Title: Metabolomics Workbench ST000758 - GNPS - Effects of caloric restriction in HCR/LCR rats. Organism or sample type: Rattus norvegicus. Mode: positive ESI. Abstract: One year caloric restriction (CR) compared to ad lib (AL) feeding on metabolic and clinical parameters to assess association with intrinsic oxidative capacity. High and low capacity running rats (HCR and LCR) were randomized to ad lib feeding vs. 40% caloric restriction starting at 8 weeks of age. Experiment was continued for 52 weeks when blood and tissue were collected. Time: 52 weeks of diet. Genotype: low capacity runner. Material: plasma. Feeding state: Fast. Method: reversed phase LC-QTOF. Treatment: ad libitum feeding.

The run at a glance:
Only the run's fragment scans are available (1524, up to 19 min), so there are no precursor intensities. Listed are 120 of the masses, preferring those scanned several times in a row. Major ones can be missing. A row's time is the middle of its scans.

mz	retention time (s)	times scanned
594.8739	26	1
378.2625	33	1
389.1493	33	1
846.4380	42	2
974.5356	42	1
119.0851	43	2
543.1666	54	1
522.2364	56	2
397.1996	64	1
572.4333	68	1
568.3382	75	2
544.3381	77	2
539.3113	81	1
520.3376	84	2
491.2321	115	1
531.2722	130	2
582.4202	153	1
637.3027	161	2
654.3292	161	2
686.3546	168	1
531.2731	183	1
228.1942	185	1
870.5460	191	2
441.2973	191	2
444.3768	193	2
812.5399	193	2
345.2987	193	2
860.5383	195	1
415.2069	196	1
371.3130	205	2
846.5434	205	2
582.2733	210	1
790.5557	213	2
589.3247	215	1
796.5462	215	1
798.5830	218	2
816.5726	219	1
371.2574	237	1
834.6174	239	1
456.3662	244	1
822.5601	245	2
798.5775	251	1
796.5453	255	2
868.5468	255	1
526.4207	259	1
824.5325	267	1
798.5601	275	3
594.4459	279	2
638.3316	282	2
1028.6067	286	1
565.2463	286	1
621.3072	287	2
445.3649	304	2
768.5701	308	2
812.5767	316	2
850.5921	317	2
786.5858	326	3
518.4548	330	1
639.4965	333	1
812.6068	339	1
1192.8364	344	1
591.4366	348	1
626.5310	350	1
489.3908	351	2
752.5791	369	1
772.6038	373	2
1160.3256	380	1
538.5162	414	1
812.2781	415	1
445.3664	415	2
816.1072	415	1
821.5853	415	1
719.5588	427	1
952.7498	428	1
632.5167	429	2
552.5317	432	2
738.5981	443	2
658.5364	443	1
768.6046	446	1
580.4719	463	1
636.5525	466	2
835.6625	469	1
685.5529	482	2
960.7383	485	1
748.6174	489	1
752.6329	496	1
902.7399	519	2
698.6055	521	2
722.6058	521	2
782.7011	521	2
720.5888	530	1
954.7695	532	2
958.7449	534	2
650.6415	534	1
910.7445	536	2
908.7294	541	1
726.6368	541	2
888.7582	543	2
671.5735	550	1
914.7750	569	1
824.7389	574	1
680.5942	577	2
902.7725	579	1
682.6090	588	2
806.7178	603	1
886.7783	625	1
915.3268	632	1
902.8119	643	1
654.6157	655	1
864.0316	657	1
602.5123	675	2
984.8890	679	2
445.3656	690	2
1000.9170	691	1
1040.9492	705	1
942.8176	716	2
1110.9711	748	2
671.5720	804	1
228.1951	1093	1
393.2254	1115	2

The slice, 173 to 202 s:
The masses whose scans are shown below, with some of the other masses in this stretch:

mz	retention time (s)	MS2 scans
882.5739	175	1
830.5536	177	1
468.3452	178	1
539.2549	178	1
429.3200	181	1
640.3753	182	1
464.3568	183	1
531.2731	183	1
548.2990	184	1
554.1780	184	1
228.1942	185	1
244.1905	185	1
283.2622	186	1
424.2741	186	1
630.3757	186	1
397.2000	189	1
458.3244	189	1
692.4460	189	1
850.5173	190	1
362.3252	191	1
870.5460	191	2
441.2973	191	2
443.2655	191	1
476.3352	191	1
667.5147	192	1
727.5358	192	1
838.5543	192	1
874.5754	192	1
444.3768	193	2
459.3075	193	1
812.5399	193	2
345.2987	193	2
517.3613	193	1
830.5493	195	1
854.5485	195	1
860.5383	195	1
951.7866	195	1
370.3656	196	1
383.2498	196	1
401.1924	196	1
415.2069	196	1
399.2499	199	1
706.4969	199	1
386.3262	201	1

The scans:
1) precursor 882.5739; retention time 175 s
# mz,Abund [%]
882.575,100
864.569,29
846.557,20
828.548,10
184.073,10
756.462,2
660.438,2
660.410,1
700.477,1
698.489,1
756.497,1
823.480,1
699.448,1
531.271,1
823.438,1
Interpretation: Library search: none. No confident formula. Neutral losses: H2O to 864.569, 2 H2O to 846.557, 3 H2O to 828.548.

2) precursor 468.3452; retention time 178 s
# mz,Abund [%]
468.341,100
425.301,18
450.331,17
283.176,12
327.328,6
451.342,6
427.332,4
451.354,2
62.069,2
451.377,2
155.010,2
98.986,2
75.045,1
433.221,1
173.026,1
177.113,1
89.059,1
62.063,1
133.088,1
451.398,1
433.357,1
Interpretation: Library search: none. No confident formula. Neutral losses: C2H8NO4P to 327.328. Small ions: 89.059 C4H9O2+.

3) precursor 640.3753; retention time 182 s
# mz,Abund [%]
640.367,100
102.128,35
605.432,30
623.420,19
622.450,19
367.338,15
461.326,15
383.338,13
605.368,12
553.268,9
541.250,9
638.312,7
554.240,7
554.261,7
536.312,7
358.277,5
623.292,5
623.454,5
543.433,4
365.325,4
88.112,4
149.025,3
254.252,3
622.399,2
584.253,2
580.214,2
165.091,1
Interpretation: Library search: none. No confident formula. Small ions: 102.128 C6H16N+, 88.112 C5H14N+.

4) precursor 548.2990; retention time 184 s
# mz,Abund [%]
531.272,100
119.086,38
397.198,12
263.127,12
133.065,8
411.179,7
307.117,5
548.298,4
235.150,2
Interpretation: Ion C33H42NO6+, likely [M+NH4]+ of C33H38O6; structure open.
Assigned peaks: 548.298 = C33H42NO6+ (precursor) | 531.272 = C33H39O6+ loss of NH3 | 411.179 = C24H27O6+ | 307.117 = C16H19O6+ | 263.127 = C15H19O4+ | 133.065 = C9H9O+ | 119.086 = C9H11+

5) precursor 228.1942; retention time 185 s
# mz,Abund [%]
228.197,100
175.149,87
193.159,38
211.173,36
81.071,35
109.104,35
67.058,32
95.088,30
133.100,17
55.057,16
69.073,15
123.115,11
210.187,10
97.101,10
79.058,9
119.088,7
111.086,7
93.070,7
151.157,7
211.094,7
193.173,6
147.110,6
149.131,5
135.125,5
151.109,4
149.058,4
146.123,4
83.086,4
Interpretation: The ion is C13H26NO2+. This scan alone may not settle the call.

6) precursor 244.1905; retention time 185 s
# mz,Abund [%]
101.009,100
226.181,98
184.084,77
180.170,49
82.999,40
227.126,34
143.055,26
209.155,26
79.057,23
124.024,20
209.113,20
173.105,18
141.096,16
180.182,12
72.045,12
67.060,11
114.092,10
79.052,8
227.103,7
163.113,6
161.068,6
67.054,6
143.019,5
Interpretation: The ion is C13H26NO3+. This scan alone may not settle the call. Much of the strong signal is not assigned to this ion.

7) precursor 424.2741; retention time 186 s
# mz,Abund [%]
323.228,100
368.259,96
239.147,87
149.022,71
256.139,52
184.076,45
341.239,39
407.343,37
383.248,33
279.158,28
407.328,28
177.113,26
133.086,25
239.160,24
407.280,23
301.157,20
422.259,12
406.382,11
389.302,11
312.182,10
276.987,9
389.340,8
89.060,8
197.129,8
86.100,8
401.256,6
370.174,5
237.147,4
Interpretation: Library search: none. No confident formula. Small ions: 133.086 C6H13O3+, 89.060 C4H9O2+. Commonly read as 133.086 (polyethylene glycol unit), though other structures fit.

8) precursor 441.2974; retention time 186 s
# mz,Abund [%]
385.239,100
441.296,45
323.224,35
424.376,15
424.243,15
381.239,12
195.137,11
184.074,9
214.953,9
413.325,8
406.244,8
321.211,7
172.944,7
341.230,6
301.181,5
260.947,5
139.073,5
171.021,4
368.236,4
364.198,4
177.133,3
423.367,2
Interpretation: Best ion formula, uncertain: C28H41O4+. This ion alone may not settle the call.
Assigned peaks: 441.296 = C28H41O4+ (precursor) | 385.239 = C24H33O4+ loss of C4H8 | 323.224 = C19H31O4+ | 301.181 = C19H25O3+ | 195.137 = C12H19O2+

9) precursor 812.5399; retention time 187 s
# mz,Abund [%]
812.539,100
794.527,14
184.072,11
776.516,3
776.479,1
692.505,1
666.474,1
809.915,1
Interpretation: Best ion formula, uncertain: C42H80NNaO10P+. This ion alone may not settle the call.
Assigned peaks: 812.539 = C42H80NNaO10P+ (precursor) | 794.527 = C42H78NNaO9P+ loss of H2O

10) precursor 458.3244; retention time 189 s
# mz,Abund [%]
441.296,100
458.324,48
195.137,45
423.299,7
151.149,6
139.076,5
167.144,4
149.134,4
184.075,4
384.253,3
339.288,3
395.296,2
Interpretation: Best ion formula, uncertain: C28H44NO4+.

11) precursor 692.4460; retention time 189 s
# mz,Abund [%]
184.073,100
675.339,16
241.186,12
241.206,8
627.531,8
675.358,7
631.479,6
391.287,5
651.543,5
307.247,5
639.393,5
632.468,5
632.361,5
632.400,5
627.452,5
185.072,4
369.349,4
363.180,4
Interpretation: Likely the lipid PS 29:1 (C35H66NO10P, [M+H]+).
Assigned peaks: 391.287 = C24H39O4+ | 307.247 = C16H35O5+ | 184.073 = C5H15NO4P+

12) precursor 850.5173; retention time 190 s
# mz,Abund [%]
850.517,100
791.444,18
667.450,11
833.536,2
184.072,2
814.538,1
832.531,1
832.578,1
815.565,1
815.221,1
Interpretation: Ion C44H78NNaO11P+, likely [M+Na]+ of C44H78NO11P; structure open. Likely class: Glycerophospholipids.
Assigned peaks: 850.517 = C44H78NNaO11P+ (precursor) | 791.444 = C41H69NaO11P+ loss of C3H9N
Ranked candidates for C44H78NO11P [M+Na]+: CCCCCC=CCC1C(=CC2OC2CCCC(=O)OC(COC(=O)CCCCCCCCCCCCCCC)COP(=O)([O-])OCC[N+](C)(C)C)C(=O)CC1O 0.25 | CCCCCC=CCC=CCCCCCCCC(=O)OCC(COP(=O)([O-])OCC[N+](C)(C)C)OC(=O)CC=CCC1C(O)CC(O)C1C=CC(O)CCCCC 0.07 | CCCCCC=CCC=CCCCCCCCC(=O)OC(COC(=O)CC=CCC1C(O)CC(O)C1C=CC(O)CCCCC)COP(=O)([O-])OCC[N+](C)(C)C 0.06 | other 0.62

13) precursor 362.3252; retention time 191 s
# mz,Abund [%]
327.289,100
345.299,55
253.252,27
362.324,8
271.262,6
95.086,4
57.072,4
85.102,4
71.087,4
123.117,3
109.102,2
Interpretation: Likely the lipid MG 17:0 (C20H40O4, [M+NH4]+).
Assigned peaks: 362.324 = C20H44NO4+ (precursor) | 345.299 = C20H41O4+ loss of NH3 | 327.289 = C20H39O3+ loss of H2O + NH3 | 271.262 = C17H35O2+ loss of C3H9NO2 | 253.252 = C17H33O+ | 95.086 = C7H11+

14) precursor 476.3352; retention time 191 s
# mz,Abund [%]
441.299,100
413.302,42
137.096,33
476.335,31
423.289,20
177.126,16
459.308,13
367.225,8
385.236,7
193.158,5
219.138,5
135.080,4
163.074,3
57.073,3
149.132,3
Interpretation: The ion is C28H46NO5+.
Assigned peaks: 476.335 = C28H46NO5+ (precursor) | 459.308 = C28H43O5+ loss of NH3 | 441.299 = C28H41O4+ loss of H2O + NH3 | 423.289 = C28H39O3+ loss of 2 H2O + NH3 | 413.302 = C27H41O3+ loss of CH5NO2 | 219.138 = C14H19O2+ | 193.158 = C13H21O+ | 177.126 = C12H17O+ | 137.096 = C9H13O+

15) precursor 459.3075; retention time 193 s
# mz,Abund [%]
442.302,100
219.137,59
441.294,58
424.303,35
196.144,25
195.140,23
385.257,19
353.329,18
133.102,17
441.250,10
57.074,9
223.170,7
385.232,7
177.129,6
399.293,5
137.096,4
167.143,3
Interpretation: The ion is C28H43O5+. This ion alone may not settle the call.

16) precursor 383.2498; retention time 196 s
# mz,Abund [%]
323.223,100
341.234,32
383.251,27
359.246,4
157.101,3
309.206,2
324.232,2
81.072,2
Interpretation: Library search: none. Tentative formulas, best first: C20H35N2O5+ 0.09.

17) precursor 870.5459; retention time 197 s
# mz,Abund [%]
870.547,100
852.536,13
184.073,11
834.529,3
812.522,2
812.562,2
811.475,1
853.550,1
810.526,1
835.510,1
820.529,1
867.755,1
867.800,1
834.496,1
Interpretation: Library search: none. No confident formula. Neutral losses: H2O to 852.536, 2 H2O to 834.529, C3H9N to 811.475.

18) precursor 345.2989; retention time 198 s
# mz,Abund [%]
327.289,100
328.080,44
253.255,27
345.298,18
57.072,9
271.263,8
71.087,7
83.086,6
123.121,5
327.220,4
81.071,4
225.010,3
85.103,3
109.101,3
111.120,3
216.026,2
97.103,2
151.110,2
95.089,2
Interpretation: Elutes with scan 13, and together they fit one molecule, C20H40O4, as [M+NH4]+ there and [M+H]+ here. A weak lead: MG 17:0, C20H40O4, [M+H]+. This scan alone may not settle the call.
Assigned peaks: 345.298 = C20H41O4+ (precursor) | 327.289 = C20H39O3+ loss of H2O | 271.263 = C17H35O2+ loss of C3H6O2 | 83.086 = C6H11+ | 81.071 = C6H9+

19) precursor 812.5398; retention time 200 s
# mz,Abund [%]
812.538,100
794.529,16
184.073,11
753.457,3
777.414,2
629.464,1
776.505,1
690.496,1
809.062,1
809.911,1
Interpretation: Likely the lipid PC 36:5;O2 (C44H78NO10P, [M+H]+).
Assigned peaks: 812.538 = C44H79NO10P+ (precursor) | 794.529 = C44H77NO9P+ loss of H2O | 184.073 = C5H15NO4P+

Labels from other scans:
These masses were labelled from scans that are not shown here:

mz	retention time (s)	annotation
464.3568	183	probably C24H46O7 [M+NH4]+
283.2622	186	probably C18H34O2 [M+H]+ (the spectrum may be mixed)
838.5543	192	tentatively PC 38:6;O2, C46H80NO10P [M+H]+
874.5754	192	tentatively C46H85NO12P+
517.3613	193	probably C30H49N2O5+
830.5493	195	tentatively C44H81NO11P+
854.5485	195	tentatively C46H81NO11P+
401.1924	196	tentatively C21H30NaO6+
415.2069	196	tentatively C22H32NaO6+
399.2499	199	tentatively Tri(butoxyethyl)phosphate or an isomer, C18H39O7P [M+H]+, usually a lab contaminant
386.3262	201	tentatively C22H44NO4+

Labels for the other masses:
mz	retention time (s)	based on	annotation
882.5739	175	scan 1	unassigned
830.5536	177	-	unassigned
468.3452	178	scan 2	unassigned
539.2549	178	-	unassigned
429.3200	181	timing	probably [M+H-H2O]+ of the molecule that gives 464.3568 (C24H46O7)
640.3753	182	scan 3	unassigned
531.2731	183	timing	probably [M+H]+ of the molecule that gives 548.2990 (C33H38O6)
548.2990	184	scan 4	probably C33H38O6 [M+NH4]+
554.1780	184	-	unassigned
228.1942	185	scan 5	probably C13H26NO2+
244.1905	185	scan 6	probably C13H26NO3+ (the spectrum may be mixed)
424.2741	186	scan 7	unassigned
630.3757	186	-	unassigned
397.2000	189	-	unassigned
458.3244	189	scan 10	tentatively C28H44NO4+
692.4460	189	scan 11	likely PS 29:1, C35H66NO10P [M+H]+
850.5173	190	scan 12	probably C44H78NO11P [M+Na]+
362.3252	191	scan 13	likely MG 17:0, C20H40O4 [M+NH4]+
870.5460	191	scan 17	unassigned
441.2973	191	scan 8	tentatively C28H41O4+
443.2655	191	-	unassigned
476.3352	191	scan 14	C28H46NO5+
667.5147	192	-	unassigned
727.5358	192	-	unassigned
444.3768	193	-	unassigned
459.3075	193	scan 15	probably C28H43O5+
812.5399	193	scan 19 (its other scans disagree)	likely PC 36:5;O2, C44H78NO10P [M+H]+
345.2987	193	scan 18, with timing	probably [M+H]+ of the molecule that gives 362.3252 (likely MG 17:0)
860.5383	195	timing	probably [M+Na]+ of the molecule that gives 838.5543 (tentatively PC 38:6;O2)
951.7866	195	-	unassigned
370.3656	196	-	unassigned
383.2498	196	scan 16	unassigned
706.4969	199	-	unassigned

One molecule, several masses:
- At 183 s, 2 masses probably come from one molecule, C24H46O7: 464.3568 [M+NH4]+ and 429.3200 [M+H-H2O]+.
- At 184 s, 2 masses probably come from one molecule, C33H38O6: 548.2990 [M+NH4]+ and 531.2731 [M+H]+.
- At 191 s, 2 masses probably come from one molecule, likely MG 17:0 (C20H40O4): 362.3252 [M+NH4]+ and 345.2987 [M+H]+.
- At 192 s, 2 masses probably come from one molecule, tentatively PC 38:6;O2 (C46H80NO10P): 838.5543 [M+H]+ and 860.5383 [M+Na]+.